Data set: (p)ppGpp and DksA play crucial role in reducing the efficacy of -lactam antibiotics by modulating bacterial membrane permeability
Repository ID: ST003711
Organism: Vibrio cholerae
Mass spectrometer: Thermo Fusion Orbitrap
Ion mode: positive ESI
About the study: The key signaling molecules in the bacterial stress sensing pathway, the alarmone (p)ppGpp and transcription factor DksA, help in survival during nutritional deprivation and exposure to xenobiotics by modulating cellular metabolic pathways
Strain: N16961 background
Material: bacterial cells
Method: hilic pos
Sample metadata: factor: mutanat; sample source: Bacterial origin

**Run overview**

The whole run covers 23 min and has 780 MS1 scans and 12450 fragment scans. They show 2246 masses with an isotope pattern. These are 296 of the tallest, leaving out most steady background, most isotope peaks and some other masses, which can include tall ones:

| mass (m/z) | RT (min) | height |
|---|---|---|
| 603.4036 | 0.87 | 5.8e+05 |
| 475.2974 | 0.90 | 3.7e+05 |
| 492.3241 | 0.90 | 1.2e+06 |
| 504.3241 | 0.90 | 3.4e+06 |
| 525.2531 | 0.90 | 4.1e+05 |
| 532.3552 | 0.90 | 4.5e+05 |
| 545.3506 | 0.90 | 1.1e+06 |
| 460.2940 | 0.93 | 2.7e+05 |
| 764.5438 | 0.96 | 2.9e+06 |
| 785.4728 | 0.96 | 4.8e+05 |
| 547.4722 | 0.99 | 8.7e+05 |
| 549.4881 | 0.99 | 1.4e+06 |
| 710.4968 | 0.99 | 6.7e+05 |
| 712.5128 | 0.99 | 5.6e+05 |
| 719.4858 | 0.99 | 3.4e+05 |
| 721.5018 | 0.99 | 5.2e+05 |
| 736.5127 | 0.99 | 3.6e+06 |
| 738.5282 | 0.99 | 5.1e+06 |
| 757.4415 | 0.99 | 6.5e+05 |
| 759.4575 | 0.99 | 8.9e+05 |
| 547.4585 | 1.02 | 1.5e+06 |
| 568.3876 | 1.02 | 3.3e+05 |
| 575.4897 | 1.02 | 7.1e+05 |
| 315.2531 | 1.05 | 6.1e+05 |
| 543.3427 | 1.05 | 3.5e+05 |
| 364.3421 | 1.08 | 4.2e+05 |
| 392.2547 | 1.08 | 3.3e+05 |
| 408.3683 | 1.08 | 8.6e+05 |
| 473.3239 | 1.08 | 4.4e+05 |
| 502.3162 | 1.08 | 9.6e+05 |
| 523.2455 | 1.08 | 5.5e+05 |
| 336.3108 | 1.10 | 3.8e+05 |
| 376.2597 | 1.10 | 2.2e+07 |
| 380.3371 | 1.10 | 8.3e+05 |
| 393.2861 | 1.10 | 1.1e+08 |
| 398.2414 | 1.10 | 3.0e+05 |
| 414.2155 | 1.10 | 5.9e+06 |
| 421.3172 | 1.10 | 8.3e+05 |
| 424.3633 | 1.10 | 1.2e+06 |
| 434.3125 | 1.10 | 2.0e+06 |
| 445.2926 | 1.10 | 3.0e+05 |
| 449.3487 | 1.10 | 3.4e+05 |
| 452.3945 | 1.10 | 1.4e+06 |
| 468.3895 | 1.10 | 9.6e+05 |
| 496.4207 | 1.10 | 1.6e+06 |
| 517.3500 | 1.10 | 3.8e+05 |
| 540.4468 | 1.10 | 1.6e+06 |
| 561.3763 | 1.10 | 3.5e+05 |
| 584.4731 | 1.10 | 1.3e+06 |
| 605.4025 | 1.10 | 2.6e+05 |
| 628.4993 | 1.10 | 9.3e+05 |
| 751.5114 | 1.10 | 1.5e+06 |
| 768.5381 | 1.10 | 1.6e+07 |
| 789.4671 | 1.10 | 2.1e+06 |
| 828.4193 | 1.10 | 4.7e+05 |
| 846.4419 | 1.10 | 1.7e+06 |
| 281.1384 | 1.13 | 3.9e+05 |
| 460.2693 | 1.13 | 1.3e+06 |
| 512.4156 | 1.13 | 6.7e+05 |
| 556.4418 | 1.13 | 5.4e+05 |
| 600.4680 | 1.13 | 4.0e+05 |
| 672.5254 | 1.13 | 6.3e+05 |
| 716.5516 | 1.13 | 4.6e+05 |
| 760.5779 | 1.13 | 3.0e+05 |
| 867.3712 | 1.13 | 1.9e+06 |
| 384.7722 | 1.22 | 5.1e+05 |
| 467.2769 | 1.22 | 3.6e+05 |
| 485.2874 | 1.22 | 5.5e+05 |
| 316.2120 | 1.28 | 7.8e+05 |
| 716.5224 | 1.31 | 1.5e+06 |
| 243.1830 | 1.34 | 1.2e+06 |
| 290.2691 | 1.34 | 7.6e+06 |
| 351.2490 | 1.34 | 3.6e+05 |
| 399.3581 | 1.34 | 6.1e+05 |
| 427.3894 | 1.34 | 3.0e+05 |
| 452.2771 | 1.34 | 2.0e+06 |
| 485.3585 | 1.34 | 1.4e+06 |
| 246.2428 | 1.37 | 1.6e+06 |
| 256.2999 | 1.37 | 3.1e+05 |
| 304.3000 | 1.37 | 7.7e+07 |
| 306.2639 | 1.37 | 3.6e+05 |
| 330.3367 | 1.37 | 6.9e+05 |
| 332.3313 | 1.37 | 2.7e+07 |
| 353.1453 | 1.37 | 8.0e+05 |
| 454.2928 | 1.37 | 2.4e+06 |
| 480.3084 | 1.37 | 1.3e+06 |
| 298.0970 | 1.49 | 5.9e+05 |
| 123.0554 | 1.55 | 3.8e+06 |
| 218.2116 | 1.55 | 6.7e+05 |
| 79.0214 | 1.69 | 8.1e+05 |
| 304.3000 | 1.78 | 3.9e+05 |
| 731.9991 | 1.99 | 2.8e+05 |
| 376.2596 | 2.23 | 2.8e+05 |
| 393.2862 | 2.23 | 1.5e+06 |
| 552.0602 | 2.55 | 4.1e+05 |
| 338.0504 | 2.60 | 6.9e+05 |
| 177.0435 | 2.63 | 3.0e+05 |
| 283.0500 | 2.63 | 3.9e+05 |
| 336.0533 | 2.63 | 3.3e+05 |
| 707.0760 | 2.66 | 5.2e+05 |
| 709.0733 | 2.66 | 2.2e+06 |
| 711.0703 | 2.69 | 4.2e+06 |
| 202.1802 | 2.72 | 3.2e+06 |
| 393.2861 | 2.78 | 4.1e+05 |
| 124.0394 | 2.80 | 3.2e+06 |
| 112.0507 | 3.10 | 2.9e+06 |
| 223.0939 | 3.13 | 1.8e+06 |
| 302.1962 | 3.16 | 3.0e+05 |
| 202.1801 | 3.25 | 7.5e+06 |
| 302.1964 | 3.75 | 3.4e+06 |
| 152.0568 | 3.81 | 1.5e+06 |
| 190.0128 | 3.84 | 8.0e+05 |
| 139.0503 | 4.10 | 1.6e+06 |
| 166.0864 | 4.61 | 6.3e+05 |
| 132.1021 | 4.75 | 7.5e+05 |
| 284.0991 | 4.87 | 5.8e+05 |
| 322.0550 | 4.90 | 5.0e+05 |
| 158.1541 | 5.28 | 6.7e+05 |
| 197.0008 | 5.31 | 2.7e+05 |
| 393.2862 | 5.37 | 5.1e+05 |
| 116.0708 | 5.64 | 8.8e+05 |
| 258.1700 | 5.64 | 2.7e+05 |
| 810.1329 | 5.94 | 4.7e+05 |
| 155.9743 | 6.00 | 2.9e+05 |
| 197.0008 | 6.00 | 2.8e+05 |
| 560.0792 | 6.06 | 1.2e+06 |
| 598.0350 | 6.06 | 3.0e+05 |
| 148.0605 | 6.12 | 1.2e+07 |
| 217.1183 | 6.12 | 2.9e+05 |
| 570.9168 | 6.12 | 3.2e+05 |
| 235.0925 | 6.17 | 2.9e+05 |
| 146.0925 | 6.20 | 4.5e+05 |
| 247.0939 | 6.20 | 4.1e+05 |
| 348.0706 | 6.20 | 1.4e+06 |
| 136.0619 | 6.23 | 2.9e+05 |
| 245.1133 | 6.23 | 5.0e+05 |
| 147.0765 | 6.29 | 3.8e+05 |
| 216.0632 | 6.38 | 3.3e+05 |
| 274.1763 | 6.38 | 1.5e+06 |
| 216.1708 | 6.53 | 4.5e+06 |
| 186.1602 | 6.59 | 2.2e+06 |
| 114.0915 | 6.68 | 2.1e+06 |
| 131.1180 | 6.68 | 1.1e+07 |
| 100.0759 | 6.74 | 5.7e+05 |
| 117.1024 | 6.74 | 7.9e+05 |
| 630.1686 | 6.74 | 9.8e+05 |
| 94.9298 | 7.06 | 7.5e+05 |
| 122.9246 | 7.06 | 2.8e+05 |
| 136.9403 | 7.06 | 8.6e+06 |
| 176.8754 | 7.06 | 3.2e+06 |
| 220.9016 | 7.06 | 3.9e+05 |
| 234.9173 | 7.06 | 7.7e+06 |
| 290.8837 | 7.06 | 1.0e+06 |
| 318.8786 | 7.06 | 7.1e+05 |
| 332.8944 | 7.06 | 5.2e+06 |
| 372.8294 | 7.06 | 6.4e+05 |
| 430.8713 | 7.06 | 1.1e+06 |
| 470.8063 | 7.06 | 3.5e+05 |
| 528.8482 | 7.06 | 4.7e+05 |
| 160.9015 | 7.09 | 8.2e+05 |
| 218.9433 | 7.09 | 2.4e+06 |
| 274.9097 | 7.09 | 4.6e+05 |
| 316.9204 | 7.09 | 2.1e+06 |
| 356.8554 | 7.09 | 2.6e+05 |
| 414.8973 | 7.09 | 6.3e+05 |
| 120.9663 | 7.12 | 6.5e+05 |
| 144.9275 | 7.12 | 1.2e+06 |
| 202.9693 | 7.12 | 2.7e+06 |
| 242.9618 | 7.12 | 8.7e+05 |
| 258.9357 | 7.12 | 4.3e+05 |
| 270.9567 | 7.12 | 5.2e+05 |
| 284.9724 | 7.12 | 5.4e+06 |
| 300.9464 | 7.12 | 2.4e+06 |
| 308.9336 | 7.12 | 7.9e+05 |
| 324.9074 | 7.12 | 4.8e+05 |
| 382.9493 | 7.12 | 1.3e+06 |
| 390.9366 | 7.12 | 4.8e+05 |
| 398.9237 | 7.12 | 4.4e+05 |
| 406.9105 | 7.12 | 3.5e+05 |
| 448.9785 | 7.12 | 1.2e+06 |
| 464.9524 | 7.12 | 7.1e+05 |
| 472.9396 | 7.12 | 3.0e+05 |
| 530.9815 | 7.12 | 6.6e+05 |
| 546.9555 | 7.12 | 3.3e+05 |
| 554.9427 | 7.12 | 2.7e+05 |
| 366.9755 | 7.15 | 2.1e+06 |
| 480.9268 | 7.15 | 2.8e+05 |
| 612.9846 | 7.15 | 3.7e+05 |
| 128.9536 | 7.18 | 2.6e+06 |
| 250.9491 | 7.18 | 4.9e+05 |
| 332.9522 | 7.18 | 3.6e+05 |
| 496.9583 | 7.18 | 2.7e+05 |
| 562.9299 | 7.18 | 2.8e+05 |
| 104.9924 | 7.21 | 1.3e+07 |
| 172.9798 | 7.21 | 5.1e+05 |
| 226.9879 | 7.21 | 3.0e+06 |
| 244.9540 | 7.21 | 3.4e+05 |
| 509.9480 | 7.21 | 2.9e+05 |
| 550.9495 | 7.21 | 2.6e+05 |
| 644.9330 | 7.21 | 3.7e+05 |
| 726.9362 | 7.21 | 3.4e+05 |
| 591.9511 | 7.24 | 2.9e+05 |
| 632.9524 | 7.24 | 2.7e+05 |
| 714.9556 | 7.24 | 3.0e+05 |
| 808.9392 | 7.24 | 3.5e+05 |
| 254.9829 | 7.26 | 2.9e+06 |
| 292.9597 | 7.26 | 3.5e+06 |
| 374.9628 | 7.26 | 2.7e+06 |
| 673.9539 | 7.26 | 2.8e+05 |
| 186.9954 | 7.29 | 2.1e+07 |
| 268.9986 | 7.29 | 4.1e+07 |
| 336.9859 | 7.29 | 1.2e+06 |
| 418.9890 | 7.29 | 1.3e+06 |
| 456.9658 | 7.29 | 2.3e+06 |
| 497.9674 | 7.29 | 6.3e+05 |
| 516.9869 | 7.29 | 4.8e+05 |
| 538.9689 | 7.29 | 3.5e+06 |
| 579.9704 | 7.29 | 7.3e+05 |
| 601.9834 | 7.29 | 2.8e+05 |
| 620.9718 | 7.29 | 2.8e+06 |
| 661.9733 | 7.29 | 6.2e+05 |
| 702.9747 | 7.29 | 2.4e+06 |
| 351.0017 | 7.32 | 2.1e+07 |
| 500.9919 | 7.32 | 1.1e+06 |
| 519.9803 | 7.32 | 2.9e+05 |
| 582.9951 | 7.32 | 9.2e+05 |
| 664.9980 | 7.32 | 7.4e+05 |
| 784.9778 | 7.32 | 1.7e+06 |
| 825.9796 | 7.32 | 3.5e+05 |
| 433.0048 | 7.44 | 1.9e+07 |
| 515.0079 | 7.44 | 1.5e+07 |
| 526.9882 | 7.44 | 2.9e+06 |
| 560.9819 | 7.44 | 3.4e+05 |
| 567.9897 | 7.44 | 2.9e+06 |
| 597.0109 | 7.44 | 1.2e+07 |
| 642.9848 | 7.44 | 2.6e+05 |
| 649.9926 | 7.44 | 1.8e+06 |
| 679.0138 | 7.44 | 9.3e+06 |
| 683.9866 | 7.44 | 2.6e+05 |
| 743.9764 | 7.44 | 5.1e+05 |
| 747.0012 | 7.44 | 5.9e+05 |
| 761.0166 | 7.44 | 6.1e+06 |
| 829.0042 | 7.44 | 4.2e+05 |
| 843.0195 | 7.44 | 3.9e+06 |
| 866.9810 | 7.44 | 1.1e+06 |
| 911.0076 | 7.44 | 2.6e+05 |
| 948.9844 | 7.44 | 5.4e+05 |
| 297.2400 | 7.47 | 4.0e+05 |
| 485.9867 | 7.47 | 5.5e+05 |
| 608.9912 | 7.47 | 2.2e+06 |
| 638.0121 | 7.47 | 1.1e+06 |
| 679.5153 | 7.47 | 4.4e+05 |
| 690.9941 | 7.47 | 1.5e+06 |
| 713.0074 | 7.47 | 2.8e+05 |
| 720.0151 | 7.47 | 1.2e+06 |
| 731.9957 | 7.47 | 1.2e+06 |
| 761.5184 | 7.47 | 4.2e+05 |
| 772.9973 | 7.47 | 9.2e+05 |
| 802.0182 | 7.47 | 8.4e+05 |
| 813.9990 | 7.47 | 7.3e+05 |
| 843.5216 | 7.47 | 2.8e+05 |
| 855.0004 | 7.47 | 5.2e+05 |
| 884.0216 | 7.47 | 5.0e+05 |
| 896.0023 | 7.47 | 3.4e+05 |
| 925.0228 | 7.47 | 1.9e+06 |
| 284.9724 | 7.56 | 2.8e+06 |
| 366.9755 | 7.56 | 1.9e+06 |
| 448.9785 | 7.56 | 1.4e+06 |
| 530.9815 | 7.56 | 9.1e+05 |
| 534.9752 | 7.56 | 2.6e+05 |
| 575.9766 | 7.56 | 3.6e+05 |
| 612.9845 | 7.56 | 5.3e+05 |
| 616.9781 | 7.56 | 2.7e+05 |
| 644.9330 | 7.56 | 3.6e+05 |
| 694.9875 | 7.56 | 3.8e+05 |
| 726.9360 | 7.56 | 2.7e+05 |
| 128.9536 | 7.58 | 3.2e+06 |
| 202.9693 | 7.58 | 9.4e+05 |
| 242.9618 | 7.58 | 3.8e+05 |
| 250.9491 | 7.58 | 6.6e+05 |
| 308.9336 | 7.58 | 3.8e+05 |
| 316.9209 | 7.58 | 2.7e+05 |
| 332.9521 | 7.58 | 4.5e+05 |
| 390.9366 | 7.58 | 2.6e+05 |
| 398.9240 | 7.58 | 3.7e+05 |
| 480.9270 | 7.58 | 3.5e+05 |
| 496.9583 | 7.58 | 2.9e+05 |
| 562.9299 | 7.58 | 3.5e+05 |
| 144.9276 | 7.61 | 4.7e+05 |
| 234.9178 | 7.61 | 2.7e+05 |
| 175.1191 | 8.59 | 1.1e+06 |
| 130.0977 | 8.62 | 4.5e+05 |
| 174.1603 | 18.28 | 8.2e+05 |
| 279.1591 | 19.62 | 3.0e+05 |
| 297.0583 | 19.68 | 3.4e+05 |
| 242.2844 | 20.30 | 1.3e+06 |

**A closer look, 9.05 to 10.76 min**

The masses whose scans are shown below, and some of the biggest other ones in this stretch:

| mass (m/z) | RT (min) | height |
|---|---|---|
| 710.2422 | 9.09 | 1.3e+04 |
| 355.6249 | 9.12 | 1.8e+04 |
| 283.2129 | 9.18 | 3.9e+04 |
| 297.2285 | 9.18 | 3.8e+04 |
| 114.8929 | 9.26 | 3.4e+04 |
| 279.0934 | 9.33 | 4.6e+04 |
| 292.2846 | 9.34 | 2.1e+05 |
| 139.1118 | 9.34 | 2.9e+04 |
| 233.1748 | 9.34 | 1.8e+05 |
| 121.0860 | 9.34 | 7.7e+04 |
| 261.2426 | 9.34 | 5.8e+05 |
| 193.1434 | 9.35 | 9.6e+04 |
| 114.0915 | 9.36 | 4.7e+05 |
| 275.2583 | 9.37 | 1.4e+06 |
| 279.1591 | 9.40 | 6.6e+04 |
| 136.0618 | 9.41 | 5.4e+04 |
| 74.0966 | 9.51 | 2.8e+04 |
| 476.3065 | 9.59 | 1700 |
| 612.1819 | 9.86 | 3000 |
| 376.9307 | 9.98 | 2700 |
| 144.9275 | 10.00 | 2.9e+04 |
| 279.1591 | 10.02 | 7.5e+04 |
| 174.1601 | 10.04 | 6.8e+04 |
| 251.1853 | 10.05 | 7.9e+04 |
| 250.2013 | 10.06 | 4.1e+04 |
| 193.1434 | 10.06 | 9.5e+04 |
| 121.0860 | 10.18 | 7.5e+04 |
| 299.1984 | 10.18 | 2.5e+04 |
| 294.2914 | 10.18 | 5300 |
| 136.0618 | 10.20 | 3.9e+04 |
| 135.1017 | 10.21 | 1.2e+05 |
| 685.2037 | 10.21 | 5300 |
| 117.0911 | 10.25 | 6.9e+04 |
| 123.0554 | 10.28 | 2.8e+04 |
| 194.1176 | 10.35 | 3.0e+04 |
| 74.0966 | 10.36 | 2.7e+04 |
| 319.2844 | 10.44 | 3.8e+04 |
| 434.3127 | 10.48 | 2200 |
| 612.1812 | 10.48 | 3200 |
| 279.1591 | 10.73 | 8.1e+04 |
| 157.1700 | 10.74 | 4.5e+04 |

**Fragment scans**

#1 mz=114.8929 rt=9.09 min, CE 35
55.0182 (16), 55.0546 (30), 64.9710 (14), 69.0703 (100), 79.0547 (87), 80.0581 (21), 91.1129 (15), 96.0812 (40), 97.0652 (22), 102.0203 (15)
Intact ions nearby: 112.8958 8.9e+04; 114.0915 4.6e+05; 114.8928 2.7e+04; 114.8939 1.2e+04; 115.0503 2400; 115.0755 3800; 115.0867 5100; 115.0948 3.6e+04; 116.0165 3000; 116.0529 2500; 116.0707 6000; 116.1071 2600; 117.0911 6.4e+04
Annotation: No confident match or formula. The spectrum may be mixed.

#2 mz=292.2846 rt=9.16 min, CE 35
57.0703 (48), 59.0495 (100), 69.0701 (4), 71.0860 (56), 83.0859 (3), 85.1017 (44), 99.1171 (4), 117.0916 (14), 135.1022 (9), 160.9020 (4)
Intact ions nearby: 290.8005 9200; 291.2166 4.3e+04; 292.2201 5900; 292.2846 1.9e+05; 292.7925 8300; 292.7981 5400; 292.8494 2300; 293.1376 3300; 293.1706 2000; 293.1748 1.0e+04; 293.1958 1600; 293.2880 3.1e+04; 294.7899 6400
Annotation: C16H38NO3+; most likely C16H34O3 as [M+NH4]+. No structure assigned. (p = 0.95).
Peak assignments: 57.0703 C4H9+; 59.0495 C3H7O+; 71.0860 C5H11+; 85.1017 C6H13+; 99.1171 C7H15+; 117.0916 C6H13O2+; 135.1022 C6H15O3+

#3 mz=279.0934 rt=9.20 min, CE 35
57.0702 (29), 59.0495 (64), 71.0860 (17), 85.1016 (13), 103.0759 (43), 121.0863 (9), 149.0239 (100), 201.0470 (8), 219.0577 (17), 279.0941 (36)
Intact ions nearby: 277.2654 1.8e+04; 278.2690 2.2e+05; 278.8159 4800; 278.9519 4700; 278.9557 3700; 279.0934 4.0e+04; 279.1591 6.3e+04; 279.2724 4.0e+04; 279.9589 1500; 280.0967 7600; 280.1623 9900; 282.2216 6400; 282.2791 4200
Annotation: Tentative composition C18H16OP+. Some main peaks are unassigned, so the spectrum may be mixed. The spectrum may be mixed.

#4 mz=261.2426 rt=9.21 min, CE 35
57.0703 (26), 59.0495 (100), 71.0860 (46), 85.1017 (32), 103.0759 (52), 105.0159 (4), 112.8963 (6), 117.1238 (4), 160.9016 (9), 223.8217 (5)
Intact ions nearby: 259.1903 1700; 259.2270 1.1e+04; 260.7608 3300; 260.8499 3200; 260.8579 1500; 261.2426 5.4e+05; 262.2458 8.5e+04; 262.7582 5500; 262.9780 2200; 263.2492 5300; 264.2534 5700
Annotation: C15H33O3+; most likely C15H32O3 as [M+H]+. No structure assigned. (p = 0.97). Class: Organooxygen compounds.
Candidates for C15H32O3 [M+H]+, with the chance of each: 0.45 1-[2-(2-methoxyethoxy)ethoxy]decane, CCCCCCCCCCOCCOCCOC; 0.55 other
Peak assignments: 57.0703 C4H9+; 59.0495 C3H7O+; 71.0860 C5H11+; 85.1017 C6H13+; 103.0759 C5H11O2+

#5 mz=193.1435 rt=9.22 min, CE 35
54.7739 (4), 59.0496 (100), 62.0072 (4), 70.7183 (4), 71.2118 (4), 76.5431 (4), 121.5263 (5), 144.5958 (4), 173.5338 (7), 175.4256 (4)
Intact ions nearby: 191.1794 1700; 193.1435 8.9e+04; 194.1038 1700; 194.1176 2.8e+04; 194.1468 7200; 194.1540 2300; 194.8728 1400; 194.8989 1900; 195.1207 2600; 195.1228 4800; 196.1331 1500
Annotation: Ion formula C9H21O4+; adduct and structure open. A better scan would help confirm this. (p = 0.96).
Peak assignments: 59.0496 C3H7O+

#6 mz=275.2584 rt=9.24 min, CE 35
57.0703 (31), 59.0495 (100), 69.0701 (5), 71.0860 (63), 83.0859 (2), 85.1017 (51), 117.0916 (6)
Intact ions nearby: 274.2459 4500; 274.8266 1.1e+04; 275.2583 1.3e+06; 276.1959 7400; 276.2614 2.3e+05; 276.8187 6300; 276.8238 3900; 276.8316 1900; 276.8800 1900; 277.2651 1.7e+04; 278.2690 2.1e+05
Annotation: C16H35O3+; most likely C16H34O3 as [M+H]+. No structure assigned. (p = 0.99).
Candidates for C16H34O3 [M+H]+, with the chance of each: 0.11 1-(1-decoxypropan-2-yloxy)propan-2-ol, CCCCCCCCCCOCC(C)OCC(C)O; 0.08 CC(C)CCCC(C)CCOCC(C)OCC(C)O (in silico); 0.81 other
Peak assignments: 57.0703 C4H9+; 59.0495 C3H7O+; 69.0701 C5H9+; 71.0860 C5H11+; 85.1017 C6H13+; 117.0916 C6H13O2+

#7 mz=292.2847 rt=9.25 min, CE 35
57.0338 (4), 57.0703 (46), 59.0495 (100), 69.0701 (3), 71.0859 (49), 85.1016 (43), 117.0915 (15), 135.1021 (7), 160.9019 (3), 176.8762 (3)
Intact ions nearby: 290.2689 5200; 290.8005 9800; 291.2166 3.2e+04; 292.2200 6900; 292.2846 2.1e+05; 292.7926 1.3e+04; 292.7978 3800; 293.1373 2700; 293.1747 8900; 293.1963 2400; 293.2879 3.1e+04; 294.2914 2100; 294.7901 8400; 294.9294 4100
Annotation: C16H38NO3+; most likely C16H34O3 as [M+NH4]+. No structure assigned. (p = 0.95).
Peak assignments: 57.0703 C4H9+; 59.0495 C3H7O+; 71.0859 C5H11+; 85.1016 C6H13+; 117.0915 C6H13O2+; 135.1021 C6H15O3+

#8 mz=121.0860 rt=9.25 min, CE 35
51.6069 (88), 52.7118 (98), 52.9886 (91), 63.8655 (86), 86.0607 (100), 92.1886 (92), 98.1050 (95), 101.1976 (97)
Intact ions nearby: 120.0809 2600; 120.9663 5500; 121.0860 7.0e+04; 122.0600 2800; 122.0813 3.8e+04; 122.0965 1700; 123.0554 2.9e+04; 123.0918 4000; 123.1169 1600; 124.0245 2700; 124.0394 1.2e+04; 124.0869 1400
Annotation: Tentative composition C5H13O3+. Some main peaks are unassigned, so the spectrum may be mixed.

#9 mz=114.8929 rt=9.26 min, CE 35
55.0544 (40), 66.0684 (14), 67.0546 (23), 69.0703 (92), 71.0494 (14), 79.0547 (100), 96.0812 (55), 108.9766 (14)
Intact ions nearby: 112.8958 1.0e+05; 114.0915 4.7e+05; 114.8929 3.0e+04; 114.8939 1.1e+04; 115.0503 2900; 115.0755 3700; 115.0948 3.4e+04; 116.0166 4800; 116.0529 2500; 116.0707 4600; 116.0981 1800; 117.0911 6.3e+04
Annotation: Unassigned. The spectrum may be mixed.

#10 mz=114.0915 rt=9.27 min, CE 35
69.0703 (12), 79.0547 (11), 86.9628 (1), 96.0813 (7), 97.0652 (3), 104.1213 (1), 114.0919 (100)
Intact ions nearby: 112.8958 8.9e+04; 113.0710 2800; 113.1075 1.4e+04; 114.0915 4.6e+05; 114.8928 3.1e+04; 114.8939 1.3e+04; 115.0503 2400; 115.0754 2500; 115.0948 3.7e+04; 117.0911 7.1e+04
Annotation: Ion formula C6H12NO+; adduct and structure open. (p = 1.00).
Peak assignments: 69.0703 C5H9+ (loss of CH3NO); 79.0547 C6H7+ (loss of H2O + NH3); 96.0813 C6H10N+ (loss of H2O); 97.0652 C6H9O+ (loss of NH3); 114.0919 C6H12NO+ precursor

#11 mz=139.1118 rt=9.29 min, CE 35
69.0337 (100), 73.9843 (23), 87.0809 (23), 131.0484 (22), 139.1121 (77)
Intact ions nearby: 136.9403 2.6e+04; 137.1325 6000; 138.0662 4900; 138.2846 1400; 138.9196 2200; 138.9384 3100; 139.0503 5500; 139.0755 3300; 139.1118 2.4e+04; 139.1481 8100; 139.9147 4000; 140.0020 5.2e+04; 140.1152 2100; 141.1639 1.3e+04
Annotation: Ion formula C9H15O+; adduct and structure open. (p = 1.00).
Candidates for C9H14O [M+H]+, with the chance of each: 0.34 Isophorone, CC1=CC(=O)CC(C)(C)C1; 0.66 other
Peak assignments: 69.0337 C4H5O+ (loss of C5H10); 87.0809 C5H11O+ (loss of C4H4); 139.1121 C9H15O+ precursor

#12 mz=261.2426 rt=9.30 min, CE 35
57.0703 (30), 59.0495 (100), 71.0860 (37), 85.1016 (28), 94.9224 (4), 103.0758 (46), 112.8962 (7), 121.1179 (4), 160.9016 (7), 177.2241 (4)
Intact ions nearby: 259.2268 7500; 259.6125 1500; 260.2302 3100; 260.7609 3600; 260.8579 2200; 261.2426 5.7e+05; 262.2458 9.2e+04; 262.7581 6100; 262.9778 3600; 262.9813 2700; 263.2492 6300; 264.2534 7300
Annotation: C15H33O3+; most likely C15H32O3 as [M+H]+. No structure assigned. (p = 0.97). Class: Organooxygen compounds.
Candidates for C15H32O3 [M+H]+, with the chance of each: 0.45 1-[2-(2-methoxyethoxy)ethoxy]decane, CCCCCCCCCCOCCOCCOC; 0.55 other
Peak assignments: 57.0703 C4H9+; 59.0495 C3H7O+; 71.0860 C5H11+; 85.1016 C6H13+; 103.0758 C5H11O2+

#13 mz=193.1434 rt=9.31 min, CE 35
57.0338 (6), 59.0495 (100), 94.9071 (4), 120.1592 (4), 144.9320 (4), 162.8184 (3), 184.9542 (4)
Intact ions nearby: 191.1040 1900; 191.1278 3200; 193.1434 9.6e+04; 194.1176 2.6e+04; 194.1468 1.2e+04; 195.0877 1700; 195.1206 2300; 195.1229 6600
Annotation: Ion formula C9H21O4+; adduct and structure open. (p = 0.95).
Candidates for C9H20O4 [M+H]+, with the chance of each: 0.26 2-[2-(2-hydroxypropoxy)propoxy]propan-1-ol, CC(O)COC(C)COC(C)CO; 0.04 CC(CO)OCCCOCCCO (in silico); 0.03 CCOCCC(OCC)OCCO (in silico); 0.67 other
Peak assignments: 57.0338 C3H5O+; 59.0495 C3H7O+

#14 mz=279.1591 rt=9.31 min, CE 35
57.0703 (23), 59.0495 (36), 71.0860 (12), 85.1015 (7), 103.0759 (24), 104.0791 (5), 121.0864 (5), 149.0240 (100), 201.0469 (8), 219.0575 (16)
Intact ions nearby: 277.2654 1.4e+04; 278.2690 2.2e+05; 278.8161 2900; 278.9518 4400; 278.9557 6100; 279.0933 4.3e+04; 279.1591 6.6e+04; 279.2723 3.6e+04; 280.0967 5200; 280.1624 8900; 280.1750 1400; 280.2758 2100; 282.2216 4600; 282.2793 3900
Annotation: C16H23O4+; most likely C16H22O4 as [M+H]+. No structure assigned. (p = 1.00). Class: Benzene and substituted derivatives.
Peak assignments: 57.0703 C4H9+; 59.0495 C3H7O+; 71.0860 C5H11+; 85.1015 C6H13+; 103.0759 C5H11O2+; 121.0864 C5H13O3+; 149.0240 C8H5O3+

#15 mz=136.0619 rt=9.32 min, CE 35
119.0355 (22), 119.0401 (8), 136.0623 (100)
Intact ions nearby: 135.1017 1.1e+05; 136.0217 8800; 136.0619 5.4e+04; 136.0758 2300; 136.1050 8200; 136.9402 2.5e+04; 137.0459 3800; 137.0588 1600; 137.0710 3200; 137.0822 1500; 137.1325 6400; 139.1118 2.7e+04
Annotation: Ion formula C5H6N5+; adduct and structure open. (p = 1.00).
Peak assignments: 119.0355 C5H3N4+ (loss of NH3); 136.0623 C5H6N5+ precursor

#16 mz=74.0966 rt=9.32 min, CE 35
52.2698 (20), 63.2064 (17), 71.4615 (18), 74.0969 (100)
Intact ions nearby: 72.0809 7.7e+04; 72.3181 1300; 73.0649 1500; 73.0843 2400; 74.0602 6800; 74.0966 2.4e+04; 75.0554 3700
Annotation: Ion formula C4H12N+; adduct and structure open. A better scan would help confirm this.

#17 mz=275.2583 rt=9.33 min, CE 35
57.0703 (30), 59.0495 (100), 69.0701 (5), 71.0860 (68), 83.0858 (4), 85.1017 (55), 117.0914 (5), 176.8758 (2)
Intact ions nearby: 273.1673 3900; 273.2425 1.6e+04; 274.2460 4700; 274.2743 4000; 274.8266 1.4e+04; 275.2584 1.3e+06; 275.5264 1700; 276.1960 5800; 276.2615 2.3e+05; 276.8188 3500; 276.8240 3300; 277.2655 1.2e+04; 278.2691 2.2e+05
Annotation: C16H35O3+; most likely C16H34O3 as [M+H]+. No structure assigned. (p = 0.99).
Candidates for C16H34O3 [M+H]+, with the chance of each: 0.11 1-(1-decoxypropan-2-yloxy)propan-2-ol, CCCCCCCCCCOCC(C)OCC(C)O; 0.08 CC(C)CCCC(C)CCOCC(C)OCC(C)O (in silico); 0.81 other
Peak assignments: 57.0703 C4H9+; 59.0495 C3H7O+; 69.0701 C5H9+; 71.0860 C5H11+; 85.1017 C6H13+; 117.0914 C6H13O2+

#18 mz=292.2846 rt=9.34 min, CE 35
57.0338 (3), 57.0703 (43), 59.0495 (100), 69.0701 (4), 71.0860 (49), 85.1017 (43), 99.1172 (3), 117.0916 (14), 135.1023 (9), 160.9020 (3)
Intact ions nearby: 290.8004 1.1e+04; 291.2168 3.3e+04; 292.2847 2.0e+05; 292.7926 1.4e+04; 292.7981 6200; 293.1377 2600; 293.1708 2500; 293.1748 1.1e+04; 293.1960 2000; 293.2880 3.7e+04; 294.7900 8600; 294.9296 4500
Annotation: C16H38NO3+; most likely C16H34O3 as [M+NH4]+. No structure assigned. (p = 0.95).
Peak assignments: 57.0703 C4H9+; 59.0495 C3H7O+; 71.0860 C5H11+; 85.1017 C6H13+; 117.0916 C6H13O2+; 135.1023 C6H15O3+

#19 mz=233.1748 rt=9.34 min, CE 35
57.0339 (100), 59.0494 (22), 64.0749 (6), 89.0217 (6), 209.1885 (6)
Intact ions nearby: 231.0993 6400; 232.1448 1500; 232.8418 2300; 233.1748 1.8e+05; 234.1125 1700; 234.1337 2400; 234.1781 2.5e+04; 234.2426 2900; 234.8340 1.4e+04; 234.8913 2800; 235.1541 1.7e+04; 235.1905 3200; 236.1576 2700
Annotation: Ion formula C12H25O4+; adduct and structure open. (p = 0.97).
Candidates, with the chance of each: 0.06 Tetrapropylene glycol, CC(O)COC(C)COC(C)COC(C)CO as [M+H-H2O]+; 0.04 CC=COC(C)COCC(C)OCC(C)O as [M+H]+ (in silico); 0.90 other
Peak assignments: 57.0339 C3H5O+; 59.0494 C3H7O+

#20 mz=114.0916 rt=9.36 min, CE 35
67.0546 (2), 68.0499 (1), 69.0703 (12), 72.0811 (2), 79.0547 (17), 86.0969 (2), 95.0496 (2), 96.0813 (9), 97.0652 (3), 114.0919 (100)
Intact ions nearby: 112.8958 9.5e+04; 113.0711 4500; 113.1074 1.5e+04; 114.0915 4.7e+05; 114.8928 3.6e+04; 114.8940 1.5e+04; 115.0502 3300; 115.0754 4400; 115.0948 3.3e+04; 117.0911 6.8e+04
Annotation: Ion formula C6H12NO+; adduct and structure open. (p = 1.00).
Peak assignments: 67.0546 C5H7+ (loss of CH5NO); 68.0499 C4H6N+ (loss of C2H6O); 69.0703 C5H9+ (loss of CH3NO); 72.0811 C4H10N+ (loss of C2H2O); 79.0547 C6H7+ (loss of H2O + NH3); 86.0969 C5H12N+ (loss of CO); 96.0813 C6H10N+ (loss of H2O); 97.0652 C6H9O+ (loss of NH3); 114.0919 C6H12NO+ precursor

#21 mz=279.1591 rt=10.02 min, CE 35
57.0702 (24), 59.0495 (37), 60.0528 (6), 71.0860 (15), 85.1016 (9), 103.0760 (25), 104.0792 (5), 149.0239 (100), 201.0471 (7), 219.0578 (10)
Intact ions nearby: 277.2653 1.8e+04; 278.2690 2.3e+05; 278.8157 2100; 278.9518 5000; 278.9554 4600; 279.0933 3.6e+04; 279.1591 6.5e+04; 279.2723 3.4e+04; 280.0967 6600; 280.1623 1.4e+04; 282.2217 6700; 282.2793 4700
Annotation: C16H23O4+; most likely C16H22O4 as [M+H]+. No structure assigned. (p = 0.99). Class: Benzene and substituted derivatives.
Peak assignments: 57.0702 C4H9+; 59.0495 C3H7O+; 71.0860 C5H11+; 85.1016 C6H13+; 103.0760 C5H11O2+; 149.0239 C8H5O3+

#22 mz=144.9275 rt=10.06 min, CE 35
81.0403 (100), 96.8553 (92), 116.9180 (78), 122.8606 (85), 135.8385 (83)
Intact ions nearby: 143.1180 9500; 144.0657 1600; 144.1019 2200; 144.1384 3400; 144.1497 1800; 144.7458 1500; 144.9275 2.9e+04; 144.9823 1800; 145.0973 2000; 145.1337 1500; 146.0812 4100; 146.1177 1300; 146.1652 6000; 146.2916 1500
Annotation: Likely inorganic or metal-containing ion. (p = 0.65)

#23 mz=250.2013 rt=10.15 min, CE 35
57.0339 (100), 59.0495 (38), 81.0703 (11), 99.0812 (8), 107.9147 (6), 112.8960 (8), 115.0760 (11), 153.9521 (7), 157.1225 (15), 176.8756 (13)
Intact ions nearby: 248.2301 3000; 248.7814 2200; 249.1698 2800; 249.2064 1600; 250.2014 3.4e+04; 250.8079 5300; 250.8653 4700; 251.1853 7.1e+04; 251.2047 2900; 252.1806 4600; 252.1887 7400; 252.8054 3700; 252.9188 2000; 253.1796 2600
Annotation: Tentative composition C12H28NO4+. (p = 0.67).
Candidates for C12H24O4 [M+NH4]+, with the chance of each: 0.31 C=CCOCC(C)OCC(C)OCC(C)O; 0.05 2-[2-(2-prop-2-enoxypropoxy)propoxy]propan-1-ol, C=CCOC(C)COC(C)COC(C)CO; 0.64 other
Peak assignments: 57.0339 C3H5O+; 59.0495 C3H7O+; 81.0703 C6H9+; 99.0812 C6H11O+; 115.0760 C6H11O2+; 157.1225 C9H17O2+

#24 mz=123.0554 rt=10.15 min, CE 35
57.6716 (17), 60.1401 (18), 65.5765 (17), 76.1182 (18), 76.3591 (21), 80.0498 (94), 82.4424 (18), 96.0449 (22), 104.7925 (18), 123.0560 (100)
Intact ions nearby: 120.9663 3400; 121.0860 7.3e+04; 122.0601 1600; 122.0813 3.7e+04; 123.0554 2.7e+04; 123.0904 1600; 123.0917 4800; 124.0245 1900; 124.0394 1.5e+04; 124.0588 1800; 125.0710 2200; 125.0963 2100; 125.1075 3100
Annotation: [M+H]+ of C6H6N2O; a weak lead is Nicotinamide, NC(=O)c1cccnc1 or something close to it.

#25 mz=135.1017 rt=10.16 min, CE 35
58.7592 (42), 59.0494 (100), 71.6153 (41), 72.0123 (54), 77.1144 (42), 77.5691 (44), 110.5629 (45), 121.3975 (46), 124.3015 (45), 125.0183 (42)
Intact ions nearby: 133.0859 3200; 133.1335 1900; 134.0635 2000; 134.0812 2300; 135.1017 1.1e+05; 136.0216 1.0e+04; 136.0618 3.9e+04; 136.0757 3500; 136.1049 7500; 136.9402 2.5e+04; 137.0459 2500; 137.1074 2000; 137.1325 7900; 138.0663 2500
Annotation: C6H15O3+; most likely C6H14O3 as [M+H]+. No structure assigned. Some main peaks are unassigned, so the spectrum may be mixed.

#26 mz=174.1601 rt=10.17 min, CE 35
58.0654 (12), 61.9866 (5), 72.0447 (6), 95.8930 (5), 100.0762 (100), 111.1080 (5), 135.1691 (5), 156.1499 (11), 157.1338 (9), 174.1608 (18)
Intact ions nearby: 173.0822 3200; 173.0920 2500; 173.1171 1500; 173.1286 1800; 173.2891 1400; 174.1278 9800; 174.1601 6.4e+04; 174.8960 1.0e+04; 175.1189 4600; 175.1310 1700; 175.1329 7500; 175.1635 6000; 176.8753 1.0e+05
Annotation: [M+H]+ of C8H19N3O; best candidate, uncertain: N-[3-(3-aminopropylamino)propyl]acetamide, CC(=O)NCCCNCCCN. (p = 0.51). Class: Carboxylic acids and derivatives.
Candidates for C8H19N3O [M+H]+, with the chance of each: 0.51 N-[3-(3-aminopropylamino)propyl]acetamide, CC(=O)NCCCNCCCN; 0.49 other
Peak assignments: 58.0654 C3H8N+; 72.0447 C3H6NO+; 100.0762 C5H10NO+ (loss of C3H10N2); 156.1499 C8H18N3+ (loss of H2O); 157.1338 C8H17N2O+ (loss of NH3); 174.1608 C8H20N3O+ precursor

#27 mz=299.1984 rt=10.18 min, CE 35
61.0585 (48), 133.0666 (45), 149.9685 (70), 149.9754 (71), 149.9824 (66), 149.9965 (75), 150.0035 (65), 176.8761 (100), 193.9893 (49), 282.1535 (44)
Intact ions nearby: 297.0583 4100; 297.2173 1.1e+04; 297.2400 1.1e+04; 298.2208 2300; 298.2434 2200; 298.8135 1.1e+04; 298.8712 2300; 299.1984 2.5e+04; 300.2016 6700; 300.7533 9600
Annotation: Ion formula C15H32KO3+; adduct and structure open. Another ion of the same compound would help confirm this. Some main peaks are unassigned, so the spectrum may be mixed.

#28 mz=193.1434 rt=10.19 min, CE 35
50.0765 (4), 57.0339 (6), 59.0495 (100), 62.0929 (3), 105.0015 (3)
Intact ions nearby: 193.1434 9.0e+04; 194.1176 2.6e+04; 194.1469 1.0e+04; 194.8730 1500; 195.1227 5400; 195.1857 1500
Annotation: C9H21O4+; most likely C9H20O4 as [M+H]+. No structure assigned. (p = 0.72).
Peak assignments: 57.0339 C3H5O+; 59.0495 C3H7O+

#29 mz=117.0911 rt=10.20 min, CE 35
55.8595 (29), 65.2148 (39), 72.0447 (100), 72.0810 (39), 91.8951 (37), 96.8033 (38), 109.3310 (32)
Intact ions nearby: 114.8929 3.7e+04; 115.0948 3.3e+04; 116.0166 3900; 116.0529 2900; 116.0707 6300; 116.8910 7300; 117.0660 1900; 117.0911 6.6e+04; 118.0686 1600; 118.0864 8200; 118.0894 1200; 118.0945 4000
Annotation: C6H13O2+; most likely C6H12O2 as [M+H]+. No structure assigned. Some main peaks are unassigned, so the spectrum may be mixed.

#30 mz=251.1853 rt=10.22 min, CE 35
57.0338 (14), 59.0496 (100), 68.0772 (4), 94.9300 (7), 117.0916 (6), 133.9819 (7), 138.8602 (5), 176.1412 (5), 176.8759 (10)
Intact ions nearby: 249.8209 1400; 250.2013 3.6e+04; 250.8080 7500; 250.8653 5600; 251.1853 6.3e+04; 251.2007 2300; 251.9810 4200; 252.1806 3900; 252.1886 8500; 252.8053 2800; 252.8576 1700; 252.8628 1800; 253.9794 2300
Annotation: [M+H]+ of C12H26O5; best candidate, uncertain: Tetrapropylene glycol, CC(O)COC(C)COC(C)COC(C)CO. (p = 0.52). Class: Organooxygen compounds.
Candidates for C12H26O5 [M+H]+, with the chance of each: 0.52 Tetrapropylene glycol, CC(O)COC(C)COC(C)COC(C)CO; 0.06 CC(O)COC(C)COCC(C)OCC(C)O; 0.05 1-[2-[2-(2-hydroxypropoxy)propoxy]propoxy]propan-2-ol, CC(O)COCC(C)OCC(C)OCC(C)O; 0.05 CC(O)COCC(C)OC(C)COCC(C)O; 0.05 3-[3-[3-(3-hydroxypropoxy)propoxy]propoxy]propan-1-ol, OCCCOCCCOCCCOCCCO; 0.27 other
Peak assignments: 57.0338 C3H5O+; 59.0496 C3H7O+; 117.0916 C6H13O2+

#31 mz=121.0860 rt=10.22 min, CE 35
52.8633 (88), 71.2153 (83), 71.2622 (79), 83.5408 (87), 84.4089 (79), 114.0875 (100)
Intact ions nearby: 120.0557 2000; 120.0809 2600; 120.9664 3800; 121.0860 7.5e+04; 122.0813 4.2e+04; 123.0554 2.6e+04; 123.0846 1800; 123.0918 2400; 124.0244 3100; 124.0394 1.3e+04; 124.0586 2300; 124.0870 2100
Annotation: Tentative composition C5H13O3+. A better scan would help confirm this. Some main peaks are unassigned, so the spectrum may be mixed.

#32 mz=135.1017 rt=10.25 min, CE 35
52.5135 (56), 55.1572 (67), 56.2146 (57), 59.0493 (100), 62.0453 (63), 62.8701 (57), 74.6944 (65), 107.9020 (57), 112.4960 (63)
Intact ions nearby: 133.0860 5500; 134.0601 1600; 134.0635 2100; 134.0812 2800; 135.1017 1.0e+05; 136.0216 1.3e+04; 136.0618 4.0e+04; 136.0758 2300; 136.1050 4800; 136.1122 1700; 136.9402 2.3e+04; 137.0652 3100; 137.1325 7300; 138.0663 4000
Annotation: C6H15O3+; most likely C6H14O3 as [M+H]+. No structure assigned. Some main peaks are unassigned, so the spectrum may be mixed.

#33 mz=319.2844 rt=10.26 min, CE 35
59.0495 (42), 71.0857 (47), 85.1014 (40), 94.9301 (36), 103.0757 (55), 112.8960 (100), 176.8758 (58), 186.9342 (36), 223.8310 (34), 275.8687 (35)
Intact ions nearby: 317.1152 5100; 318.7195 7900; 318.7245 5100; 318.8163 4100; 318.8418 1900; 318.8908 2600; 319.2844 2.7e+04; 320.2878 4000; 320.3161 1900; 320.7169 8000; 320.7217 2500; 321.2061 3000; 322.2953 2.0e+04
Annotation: Tentative composition C18H39O4+. Another ion of the same compound would help confirm this. Some main peaks are unassigned, so the spectrum may be mixed.

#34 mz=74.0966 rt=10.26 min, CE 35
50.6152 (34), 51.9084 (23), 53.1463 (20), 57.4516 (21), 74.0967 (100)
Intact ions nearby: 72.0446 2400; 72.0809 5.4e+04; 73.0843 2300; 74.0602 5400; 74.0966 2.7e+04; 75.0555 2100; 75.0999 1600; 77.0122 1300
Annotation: Ion formula C4H12N+; adduct and structure open. A better scan would help confirm this.

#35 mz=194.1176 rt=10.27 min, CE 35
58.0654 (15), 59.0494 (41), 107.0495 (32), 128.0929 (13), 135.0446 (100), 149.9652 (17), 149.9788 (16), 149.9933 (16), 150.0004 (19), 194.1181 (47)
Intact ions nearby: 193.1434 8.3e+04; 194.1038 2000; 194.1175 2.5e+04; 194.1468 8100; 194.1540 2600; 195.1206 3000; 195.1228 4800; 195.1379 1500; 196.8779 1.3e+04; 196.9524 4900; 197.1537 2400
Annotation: C11H16NO2+; most likely C11H15NO2 as [M+H]+. No structure assigned.

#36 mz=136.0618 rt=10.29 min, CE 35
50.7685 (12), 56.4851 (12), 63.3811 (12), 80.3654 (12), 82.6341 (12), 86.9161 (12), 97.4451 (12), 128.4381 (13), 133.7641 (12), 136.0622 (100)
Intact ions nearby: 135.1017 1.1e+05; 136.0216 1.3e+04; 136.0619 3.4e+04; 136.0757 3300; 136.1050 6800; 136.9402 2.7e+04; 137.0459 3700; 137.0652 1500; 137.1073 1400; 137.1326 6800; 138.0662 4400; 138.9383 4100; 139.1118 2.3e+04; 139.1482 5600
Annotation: Ion formula C5H6N5+; adduct and structure open. A better scan would help confirm this. Some main peaks are unassigned, so the spectrum may be mixed.

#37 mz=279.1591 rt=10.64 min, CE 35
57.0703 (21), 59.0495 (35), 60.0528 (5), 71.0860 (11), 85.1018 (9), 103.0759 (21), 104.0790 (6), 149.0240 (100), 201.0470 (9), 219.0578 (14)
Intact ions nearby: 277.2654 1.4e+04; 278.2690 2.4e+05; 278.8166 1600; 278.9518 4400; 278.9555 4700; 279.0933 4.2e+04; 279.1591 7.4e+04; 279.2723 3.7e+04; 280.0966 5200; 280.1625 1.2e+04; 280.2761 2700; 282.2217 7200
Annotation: Ion formula C16H23O4+; adduct and structure open. (p = 1.00). Class: Benzene and substituted derivatives.
Candidates for C16H22O4 [M+H]+, with the chance of each: 0.15 Diisobutyl phthalate, CC(C)COC(=O)c1ccccc1C(=O)OCC(C)C; 0.07 Octyl hydrogen phthalate, CCCCCCCCOC(=O)c1ccccc1C(=O)O; 0.05 Dibutyl phthalate, CCCCOC(=O)c1ccccc1C(=O)OCCCC; 0.73 other
Peak assignments: 57.0703 C4H9+; 59.0495 C3H7O+; 71.0860 C5H11+; 85.1018 C6H13+; 103.0759 C5H11O2+; 149.0240 C8H5O3+

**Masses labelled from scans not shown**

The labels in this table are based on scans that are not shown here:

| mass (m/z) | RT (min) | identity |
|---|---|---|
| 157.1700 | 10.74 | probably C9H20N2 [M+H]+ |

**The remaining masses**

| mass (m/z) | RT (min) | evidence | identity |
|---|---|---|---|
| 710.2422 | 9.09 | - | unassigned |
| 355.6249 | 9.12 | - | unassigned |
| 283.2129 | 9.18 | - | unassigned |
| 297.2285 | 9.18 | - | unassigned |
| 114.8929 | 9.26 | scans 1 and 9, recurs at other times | unassigned (perhaps background, or a peak's tail) |
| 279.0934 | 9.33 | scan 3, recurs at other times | tentatively C18H16OP+ (the spectrum may be mixed) (perhaps background, or a peak's tail) |
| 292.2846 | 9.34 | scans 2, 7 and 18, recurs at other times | probably C16H34O3 [M+NH4]+ (perhaps background, or a peak's tail) |
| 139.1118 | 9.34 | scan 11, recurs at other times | C9H15O+ (perhaps background, or a peak's tail) |
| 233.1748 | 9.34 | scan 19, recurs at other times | C12H25O4+ (perhaps background, or a peak's tail) |
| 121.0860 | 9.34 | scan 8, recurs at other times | tentatively C5H13O3+ (the spectrum may be mixed) (perhaps background, or a peak's tail) |
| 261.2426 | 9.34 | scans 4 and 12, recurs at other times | probably C15H32O3 [M+H]+ (perhaps background, or a peak's tail) |
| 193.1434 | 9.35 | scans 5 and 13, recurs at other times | probably C9H21O4+ (perhaps background, or a peak's tail) |
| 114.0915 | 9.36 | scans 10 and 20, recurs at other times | C6H12NO+ (perhaps background, or a peak's tail) |
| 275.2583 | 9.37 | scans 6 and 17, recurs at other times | probably C16H34O3 [M+H]+ (perhaps background, or a peak's tail) |
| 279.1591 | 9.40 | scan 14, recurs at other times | probably C16H22O4 [M+H]+ (perhaps background, or a peak's tail) |
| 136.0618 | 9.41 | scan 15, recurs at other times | C5H6N5+ (perhaps background, or a peak's tail) |
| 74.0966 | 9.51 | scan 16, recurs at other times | probably C4H12N+ (perhaps background, or a peak's tail) |
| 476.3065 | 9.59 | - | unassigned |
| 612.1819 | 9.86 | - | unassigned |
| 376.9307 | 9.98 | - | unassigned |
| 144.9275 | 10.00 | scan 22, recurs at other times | probably an inorganic or metal-containing ion (perhaps background, or a peak's tail) |
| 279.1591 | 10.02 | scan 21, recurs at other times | probably C16H22O4 [M+H]+ (perhaps background, or a peak's tail) |
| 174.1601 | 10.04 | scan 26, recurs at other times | tentatively N-[3-(3-aminopropylamino)propyl]acetamide, C8H19N3O [M+H]+ (perhaps background, or a peak's tail) |
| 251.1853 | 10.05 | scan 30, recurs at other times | tentatively Tetrapropylene glycol, C12H26O5 [M+H]+, usually a lab contaminant (perhaps background, or a peak's tail) |
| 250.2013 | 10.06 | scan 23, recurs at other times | tentatively C12H28NO4+ (perhaps background, or a peak's tail) |
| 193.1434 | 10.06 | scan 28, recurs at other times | probably C9H20O4 [M+H]+ (perhaps background, or a peak's tail) |
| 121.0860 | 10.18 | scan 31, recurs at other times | tentatively C5H13O3+ (the spectrum may be mixed) (perhaps background, or a peak's tail) |
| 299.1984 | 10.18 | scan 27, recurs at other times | probably C15H32KO3+ (the spectrum may be mixed) (perhaps background, or a peak's tail) |
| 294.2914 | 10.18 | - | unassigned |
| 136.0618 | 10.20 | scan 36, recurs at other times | probably C5H6N5+ (the spectrum may be mixed) (perhaps background, or a peak's tail) |
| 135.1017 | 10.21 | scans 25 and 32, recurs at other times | probably C6H14O3 [M+H]+ (the spectrum may be mixed) (perhaps background, or a peak's tail) |
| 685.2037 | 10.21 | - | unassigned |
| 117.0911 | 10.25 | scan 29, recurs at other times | probably C6H12O2 [M+H]+ (the spectrum may be mixed) (perhaps background, or a peak's tail) |
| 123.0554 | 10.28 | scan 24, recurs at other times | tentatively Nicotinamide or an isomer, C6H6N2O [M+H]+ (perhaps background, or a peak's tail) |
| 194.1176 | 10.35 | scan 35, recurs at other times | probably C11H15NO2 [M+H]+ (perhaps background, or a peak's tail) |
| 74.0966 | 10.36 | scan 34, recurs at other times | probably C4H12N+ (perhaps background, or a peak's tail) |
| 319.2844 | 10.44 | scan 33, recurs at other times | tentatively C18H39O4+ (the spectrum may be mixed) (perhaps background, or a peak's tail) |
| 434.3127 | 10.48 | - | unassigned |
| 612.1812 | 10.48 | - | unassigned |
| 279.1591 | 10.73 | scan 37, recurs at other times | C16H23O4+ (perhaps background, or a peak's tail) |